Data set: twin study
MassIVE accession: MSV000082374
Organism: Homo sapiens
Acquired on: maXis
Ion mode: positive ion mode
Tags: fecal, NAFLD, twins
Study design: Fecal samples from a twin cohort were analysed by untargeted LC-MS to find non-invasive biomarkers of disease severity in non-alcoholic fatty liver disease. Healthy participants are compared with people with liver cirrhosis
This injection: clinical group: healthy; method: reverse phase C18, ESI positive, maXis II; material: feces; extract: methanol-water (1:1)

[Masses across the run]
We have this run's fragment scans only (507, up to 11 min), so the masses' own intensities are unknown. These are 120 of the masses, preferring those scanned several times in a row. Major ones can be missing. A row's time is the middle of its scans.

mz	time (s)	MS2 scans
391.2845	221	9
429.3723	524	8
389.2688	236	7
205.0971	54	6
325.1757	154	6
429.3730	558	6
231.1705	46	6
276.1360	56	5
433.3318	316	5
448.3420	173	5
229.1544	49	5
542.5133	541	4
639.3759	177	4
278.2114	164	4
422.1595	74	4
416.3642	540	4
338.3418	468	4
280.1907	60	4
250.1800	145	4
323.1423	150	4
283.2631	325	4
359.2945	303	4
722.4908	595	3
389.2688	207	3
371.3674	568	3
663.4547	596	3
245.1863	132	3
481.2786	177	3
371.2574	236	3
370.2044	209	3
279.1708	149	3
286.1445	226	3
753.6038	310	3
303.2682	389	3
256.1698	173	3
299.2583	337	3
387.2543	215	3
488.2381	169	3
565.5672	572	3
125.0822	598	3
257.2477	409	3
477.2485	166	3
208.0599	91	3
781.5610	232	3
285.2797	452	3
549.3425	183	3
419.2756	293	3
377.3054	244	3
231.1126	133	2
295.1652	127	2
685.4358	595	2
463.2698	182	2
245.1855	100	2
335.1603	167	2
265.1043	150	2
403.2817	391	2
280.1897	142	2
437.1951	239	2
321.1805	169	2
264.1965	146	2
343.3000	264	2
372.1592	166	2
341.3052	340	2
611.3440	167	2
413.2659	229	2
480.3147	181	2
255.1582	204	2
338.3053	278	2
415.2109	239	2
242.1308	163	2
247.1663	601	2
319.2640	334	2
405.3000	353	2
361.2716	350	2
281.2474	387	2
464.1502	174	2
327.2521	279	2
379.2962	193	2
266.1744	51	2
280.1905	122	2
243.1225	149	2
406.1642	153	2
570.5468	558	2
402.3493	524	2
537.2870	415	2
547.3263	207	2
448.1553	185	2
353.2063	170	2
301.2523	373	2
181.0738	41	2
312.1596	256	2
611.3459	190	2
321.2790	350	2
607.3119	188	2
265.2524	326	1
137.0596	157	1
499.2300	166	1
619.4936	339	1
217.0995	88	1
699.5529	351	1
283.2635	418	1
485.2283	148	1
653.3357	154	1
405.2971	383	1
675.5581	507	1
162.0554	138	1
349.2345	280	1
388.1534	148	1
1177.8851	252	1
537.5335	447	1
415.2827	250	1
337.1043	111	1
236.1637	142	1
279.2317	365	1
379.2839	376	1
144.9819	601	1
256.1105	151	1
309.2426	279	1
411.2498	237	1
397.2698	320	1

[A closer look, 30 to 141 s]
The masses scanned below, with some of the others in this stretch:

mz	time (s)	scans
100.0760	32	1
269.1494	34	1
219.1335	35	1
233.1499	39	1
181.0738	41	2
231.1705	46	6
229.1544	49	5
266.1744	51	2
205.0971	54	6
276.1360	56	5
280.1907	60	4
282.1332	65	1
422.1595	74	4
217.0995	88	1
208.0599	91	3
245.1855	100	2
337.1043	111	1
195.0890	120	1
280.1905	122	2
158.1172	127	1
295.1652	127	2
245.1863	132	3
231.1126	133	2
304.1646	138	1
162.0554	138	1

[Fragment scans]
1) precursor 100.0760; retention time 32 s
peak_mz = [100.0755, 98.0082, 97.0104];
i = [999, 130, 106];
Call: Tentative composition C5H10NO+. This scan alone may not settle the call.

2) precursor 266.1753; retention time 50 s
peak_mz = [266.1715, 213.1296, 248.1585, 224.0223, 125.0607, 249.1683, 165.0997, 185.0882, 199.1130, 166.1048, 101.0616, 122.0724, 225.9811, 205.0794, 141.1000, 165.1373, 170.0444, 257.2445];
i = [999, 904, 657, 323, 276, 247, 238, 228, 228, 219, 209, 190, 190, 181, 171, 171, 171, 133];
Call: Tentative composition C15H24NO3+.

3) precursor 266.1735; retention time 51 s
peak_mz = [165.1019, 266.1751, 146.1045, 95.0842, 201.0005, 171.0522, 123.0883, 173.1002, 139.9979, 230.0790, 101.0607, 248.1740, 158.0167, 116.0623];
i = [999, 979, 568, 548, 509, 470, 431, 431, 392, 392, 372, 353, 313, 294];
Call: Tentative composition C15H24NO3+. This scan alone may not settle the call.

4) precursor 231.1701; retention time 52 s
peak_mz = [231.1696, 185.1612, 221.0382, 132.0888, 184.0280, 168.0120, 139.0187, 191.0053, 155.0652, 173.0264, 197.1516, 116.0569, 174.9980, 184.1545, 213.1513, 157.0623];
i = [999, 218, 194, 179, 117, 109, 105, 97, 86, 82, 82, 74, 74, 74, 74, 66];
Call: The ion is C11H23N2O3+. This scan alone may not settle the call.

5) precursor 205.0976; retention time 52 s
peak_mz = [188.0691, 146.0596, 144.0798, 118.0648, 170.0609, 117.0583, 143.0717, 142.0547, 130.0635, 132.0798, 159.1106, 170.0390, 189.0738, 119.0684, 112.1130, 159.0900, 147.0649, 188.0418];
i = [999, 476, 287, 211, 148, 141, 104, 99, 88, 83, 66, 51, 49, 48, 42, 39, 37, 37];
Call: Likely Tryptophan, NC(Cc1c[nH]c2ccccc12)C(=O)O (C11H12N2O2, [M+H]+). Estimated probability 0.87. Class: Indoles and derivatives. This scan alone may not settle the call.
Assigned peaks: 118.0648 C8H8N+ (*c1c[nH]c2ccccc12); 132.0798 C9H10N+ (*Cc1c[nH]c2ccccc12); 143.0717 C10H9N+•; 144.0798 C10H10N+ (CH3NO2 lost); 146.0596 C9H8NO+ (C2H5NO lost); 188.0691 C11H10NO2+ (NH3 lost)
Ranked candidates for C11H12N2O2 [M+H]+: Tryptophan, NC(Cc1c[nH]c2ccccc12)C(=O)O: 87%; something else: 13%

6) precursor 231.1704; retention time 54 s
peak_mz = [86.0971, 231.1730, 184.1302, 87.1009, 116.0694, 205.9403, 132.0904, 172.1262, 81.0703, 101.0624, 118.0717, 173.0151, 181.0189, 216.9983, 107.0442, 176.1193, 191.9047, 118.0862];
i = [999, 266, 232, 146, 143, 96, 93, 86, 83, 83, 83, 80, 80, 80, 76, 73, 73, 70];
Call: Ion C11H23N2O3+, likely [M+H]+ of C11H22N2O3; structure open. Estimated probability 0.83.
Assigned peaks: 81.0703 C6H9+ (C5H14N2O3 lost); 86.0971 C5H12N+ (C6H11NO3 lost); 107.0442 C2H7N2O3+ (C9H16 lost); 116.0694 C5H10NO2+ (C6H13NO lost); 118.0862 C5H12NO2+ (C6H11NO lost)
Ranked candidates for C11H22N2O3 [M+H]+: Leucylvaline, CC(C)CC(N)C(=O)NC(C(=O)O)C(C)C: 13%; something else: 87%

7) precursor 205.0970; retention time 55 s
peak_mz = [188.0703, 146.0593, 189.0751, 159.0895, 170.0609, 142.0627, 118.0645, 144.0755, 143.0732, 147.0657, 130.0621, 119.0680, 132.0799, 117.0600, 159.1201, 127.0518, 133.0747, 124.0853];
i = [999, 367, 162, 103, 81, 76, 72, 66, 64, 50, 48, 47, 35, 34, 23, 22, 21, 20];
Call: Likely Tryptophan, NC(Cc1c[nH]c2ccccc12)C(=O)O (C11H12N2O2, [M+H]+). Estimated probability 0.87. Class: Indoles and derivatives. This scan alone may not settle the call.
Assigned peaks: 118.0645 C8H8N+ (*c1c[nH]c2ccccc12); 146.0593 C9H8NO+ (C2H5NO lost); 188.0703 C11H10NO2+ (NH3 lost)
Ranked candidates for C11H12N2O2 [M+H]+: Tryptophan, NC(Cc1c[nH]c2ccccc12)C(=O)O: 87%; something else: 13%

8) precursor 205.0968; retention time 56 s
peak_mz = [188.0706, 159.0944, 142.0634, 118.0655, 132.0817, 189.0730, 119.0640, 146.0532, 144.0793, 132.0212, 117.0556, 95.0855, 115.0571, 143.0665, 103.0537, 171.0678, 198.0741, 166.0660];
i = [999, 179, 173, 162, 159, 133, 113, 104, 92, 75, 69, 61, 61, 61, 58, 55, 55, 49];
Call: Ion C11H13N2O2+, likely [M+H]+ of C11H12N2O2; structure open. Estimated probability 0.73.
Assigned peaks: 95.0855 C7H11+ (C4H2N2O2 lost); 103.0537 C8H7+ (C3H6N2O2 lost); 118.0655 C8H8N+ (C3H5NO2 lost); 144.0793 C10H10N+ (CH3NO2 lost); 188.0706 C11H10NO2+ (NH3 lost)

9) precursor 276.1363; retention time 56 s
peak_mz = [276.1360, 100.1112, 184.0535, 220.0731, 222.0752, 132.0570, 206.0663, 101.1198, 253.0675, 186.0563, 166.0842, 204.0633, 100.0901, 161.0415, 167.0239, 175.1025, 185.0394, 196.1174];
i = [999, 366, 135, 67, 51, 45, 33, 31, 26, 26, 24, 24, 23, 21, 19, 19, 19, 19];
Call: Precursor loses C4H8 to 220.0731. Low-mass fragments fit 100.1112 C6H14N+.

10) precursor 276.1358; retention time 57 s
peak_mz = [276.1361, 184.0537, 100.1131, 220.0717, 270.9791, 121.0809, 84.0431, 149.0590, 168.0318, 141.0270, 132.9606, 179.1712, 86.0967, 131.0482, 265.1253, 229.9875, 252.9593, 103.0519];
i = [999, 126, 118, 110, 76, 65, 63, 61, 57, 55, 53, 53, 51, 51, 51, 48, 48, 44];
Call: Precursor loses C4H8 to 220.0717. Low-mass fragments fit 86.0967 C5H12N+. Often a marker: 86.0967 (leucine or isoleucine immonium); isomers are possible.

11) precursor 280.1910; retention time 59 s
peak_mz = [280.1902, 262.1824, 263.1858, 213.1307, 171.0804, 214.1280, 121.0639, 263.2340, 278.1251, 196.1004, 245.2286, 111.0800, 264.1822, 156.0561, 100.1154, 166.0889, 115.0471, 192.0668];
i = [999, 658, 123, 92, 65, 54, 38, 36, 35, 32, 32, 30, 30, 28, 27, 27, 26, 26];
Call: The ion is C16H26NO3+.

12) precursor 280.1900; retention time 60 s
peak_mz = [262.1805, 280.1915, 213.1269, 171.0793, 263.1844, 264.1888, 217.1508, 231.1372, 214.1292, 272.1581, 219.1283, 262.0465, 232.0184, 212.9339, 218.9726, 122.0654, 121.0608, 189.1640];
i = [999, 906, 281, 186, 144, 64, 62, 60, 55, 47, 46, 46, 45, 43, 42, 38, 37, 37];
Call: The ion is C16H26NO3+. Estimated probability 0.95.
Assigned peaks: 213.1269 C15H17O+; 231.1372 C15H19O2+; 262.1805 C16H24NO2+ (H2O lost); 280.1915 C16H26NO3+ (precursor)

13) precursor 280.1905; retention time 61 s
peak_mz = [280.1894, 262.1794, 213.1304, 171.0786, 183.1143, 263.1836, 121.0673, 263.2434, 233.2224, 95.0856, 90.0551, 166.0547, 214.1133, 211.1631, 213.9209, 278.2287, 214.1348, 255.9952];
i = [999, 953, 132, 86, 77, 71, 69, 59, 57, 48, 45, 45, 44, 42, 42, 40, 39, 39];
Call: Ion C16H26NO3+, likely [M+H]+ of C16H25NO3; structure open. Estimated probability 0.78.
Assigned peaks: 90.0551 C3H8NO2+ (C13H18O lost); 95.0856 C7H11+ (C9H15NO3 lost); 262.1794 C16H24NO2+ (H2O lost); 280.1894 C16H26NO3+ (precursor)

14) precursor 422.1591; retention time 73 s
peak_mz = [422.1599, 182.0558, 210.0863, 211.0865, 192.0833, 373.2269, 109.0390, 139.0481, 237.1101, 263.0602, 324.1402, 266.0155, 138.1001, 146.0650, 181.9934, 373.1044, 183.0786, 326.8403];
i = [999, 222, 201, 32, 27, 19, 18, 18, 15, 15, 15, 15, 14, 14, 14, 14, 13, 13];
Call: Ion C19H25ClN5O4+, likely [M+H]+ of C19H24ClN5O4; structure open. This scan alone may not settle the call. Estimated probability 0.77.
Assigned peaks: 109.0390 C5H5N2O+; 182.0558 C7H8N3O3+; 210.0863 C9H12N3O3+; 373.1044 C18H18ClN4O3+; 422.1599 C19H25ClN5O4+ (precursor)
Ranked candidates for C19H24ClN5O4 [M+H]+: O=c1n(CCCN2CCN(c3ccc(O)c(Cl)c3)CC2)nc2n1C=CC(O)C2O: 36%; something else: 64%

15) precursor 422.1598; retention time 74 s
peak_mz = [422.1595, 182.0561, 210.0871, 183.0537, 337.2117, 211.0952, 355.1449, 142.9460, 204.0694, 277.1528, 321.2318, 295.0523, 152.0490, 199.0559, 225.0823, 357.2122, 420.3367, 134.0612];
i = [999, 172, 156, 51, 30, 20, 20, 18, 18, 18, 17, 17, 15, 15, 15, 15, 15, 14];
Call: Ion C19H25ClN5O4+, likely [M+H]+ of C19H24ClN5O4; structure open. This scan alone may not settle the call. Estimated probability 0.75.
Assigned peaks: 152.0490 C11H6N+; 183.0537 C11H7N2O+; 204.0694 C13H13Cl+•; 277.1528 C15H21N2O3+ (C4H4ClN3O lost); 422.1595 C19H25ClN5O4+ (precursor)
Ranked candidates for C19H24ClN5O4 [M+H]+: O=c1n(CCCN2CCN(c3ccc(O)c(Cl)c3)CC2)nc2n1C=CC(O)C2O: 36%; something else: 64%

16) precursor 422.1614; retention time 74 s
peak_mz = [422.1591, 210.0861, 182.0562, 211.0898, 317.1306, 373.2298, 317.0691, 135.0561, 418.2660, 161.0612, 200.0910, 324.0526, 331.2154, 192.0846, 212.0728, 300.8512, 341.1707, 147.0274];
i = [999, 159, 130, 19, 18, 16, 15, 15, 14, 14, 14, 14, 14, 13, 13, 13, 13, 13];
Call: Tentative composition C19H25ClN5O4+. This scan alone may not settle the call. Estimated probability 0.66.
Assigned peaks: 135.0561 C6H12ClO+; 210.0861 C9H12N3O3+; 317.0691 C16H14ClN2O3+ (C3H11N3O lost); 422.1591 C19H25ClN5O4+ (precursor)
Ranked candidates for C19H24ClN5O4 [M+H]+: O=c1n(CCCN2CCN(c3ccc(O)c(Cl)c3)CC2)nc2n1C=CC(O)C2O: 31%; something else: 69%

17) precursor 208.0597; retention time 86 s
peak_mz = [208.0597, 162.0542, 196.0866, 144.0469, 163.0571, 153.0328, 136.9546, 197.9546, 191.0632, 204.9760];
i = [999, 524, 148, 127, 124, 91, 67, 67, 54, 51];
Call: The ion is C10H10NO4+. This scan alone may not settle the call.

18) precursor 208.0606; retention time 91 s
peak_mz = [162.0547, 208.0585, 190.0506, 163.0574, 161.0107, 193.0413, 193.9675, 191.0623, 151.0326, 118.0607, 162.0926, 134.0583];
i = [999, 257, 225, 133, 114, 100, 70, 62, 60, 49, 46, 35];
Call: Ion C10H10NO4+, likely [M+H]+ of C10H9NO4; structure open. This scan alone may not settle the call. Estimated probability 0.92.
Assigned peaks: 162.0547 C9H8NO2+ (CH2O2 lost); 208.0585 C10H10NO4+ (precursor)
Ranked candidates for C10H9NO4 [M+H]+: 2-(6-hydroxy-2-oxo-1,3-dihydroindol-3-yl)acetic acid, O=C(O)CC1C(=O)Nc2cc(O)ccc21: 15%; 2-(5-hydroxy-2-oxo-1,3-dihydroindol-3-yl)acetic acid, O=C(O)CC1C(=O)Nc2ccc(O)cc21 (in silico): 6%; something else: 79%

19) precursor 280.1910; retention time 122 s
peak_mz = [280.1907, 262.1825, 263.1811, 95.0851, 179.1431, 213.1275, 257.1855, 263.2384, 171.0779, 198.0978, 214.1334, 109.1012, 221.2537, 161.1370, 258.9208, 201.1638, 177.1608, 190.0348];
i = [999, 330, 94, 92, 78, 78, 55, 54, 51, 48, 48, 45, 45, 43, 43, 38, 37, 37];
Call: Tentative composition C16H26NO3+.

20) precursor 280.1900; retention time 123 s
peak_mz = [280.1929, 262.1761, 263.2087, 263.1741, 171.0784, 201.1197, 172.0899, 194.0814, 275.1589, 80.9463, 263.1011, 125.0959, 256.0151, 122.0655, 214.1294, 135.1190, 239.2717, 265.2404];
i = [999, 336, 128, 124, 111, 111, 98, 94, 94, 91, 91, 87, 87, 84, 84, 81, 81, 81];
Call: Low-mass fragments fit 125.0959 C8H13O+.

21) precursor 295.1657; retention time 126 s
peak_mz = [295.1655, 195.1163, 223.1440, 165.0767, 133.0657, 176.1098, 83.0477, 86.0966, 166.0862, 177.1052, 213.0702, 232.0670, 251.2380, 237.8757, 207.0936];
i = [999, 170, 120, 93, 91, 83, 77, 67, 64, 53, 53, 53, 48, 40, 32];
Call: The ion is C15H23N2O4+. This scan alone may not settle the call.

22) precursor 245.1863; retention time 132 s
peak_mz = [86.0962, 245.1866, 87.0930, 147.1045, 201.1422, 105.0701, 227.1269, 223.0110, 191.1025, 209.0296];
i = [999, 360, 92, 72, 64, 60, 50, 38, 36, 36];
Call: Ion C12H25N2O3+, likely [M+H]+ of C12H24N2O3; structure open. This scan alone may not settle the call. Estimated probability 0.83.
Assigned peaks: 86.0962 C5H12N+ (C7H13NO3 lost); 105.0701 C8H9+; 245.1866 C12H25N2O3+ (precursor)
Ranked candidates for C12H24N2O3 [M+H]+: Leucylleucine, CC(C)CC(N)C(=O)NC(CC(C)C)C(=O)O: 7%; H-Leu-Ile-OH, CCC(C)C(NC(=O)C(N)CC(C)C)C(=O)O: 7%; H-Ile-Leu-OH, CCC(C)C(N)C(=O)NC(CC(C)C)C(=O)O: 4%; something else: 82%

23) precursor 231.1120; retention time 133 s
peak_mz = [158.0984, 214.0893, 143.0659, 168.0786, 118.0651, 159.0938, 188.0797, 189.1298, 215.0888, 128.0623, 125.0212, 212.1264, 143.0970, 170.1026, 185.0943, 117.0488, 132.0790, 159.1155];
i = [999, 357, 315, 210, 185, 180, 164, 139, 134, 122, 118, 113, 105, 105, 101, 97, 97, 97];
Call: The ion is C13H15N2O2+. Some main peaks are unassigned, so the spectrum may be mixed.

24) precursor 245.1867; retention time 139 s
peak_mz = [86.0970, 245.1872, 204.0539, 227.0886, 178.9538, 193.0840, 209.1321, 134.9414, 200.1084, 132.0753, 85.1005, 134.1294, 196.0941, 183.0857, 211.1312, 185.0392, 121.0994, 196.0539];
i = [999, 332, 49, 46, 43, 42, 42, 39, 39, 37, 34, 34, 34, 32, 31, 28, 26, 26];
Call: Ion C12H25N2O3+, likely [M+H]+ of C12H24N2O3; structure open. Estimated probability 0.83. Class: Carboxylic acids and derivatives. This scan alone may not settle the call.
Assigned peaks: 86.0970 C5H12N+ (C7H13NO3 lost); 245.1872 C12H25N2O3+ (precursor)
Ranked candidates for C12H24N2O3 [M+H]+: Leucylleucine, CC(C)CC(N)C(=O)NC(CC(C)C)C(=O)O: 9%; H-Leu-Ile-OH, CCC(C)C(NC(=O)C(N)CC(C)C)C(=O)O: 6%; H-Ile-Leu-OH, CCC(C)C(N)C(=O)NC(CC(C)C)C(=O)O: 3%; something else: 82%

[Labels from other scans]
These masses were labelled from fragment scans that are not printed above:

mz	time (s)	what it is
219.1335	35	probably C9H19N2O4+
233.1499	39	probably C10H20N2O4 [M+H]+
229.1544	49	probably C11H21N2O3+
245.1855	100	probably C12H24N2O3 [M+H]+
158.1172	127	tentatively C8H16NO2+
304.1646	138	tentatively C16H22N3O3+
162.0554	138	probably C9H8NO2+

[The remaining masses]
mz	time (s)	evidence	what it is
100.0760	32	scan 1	tentatively C5H10NO+
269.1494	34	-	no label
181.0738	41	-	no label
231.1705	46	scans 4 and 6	probably C11H22N2O3 [M+H]+
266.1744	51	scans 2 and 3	tentatively C15H24NO3+
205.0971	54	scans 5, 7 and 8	likely Tryptophan, C11H12N2O2 [M+H]+
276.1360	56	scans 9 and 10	no label
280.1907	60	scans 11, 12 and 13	probably C16H25NO3 [M+H]+
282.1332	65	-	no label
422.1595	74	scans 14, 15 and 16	probably C19H24ClN5O4 [M+H]+
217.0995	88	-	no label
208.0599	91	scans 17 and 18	probably C10H9NO4 [M+H]+
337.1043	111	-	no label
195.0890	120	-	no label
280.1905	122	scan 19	tentatively C16H26NO3+
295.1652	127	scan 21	probably C15H23N2O4+
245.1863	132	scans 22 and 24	probably C12H24N2O3 [M+H]+
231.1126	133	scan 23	probably C13H15N2O2+ (the spectrum may be mixed)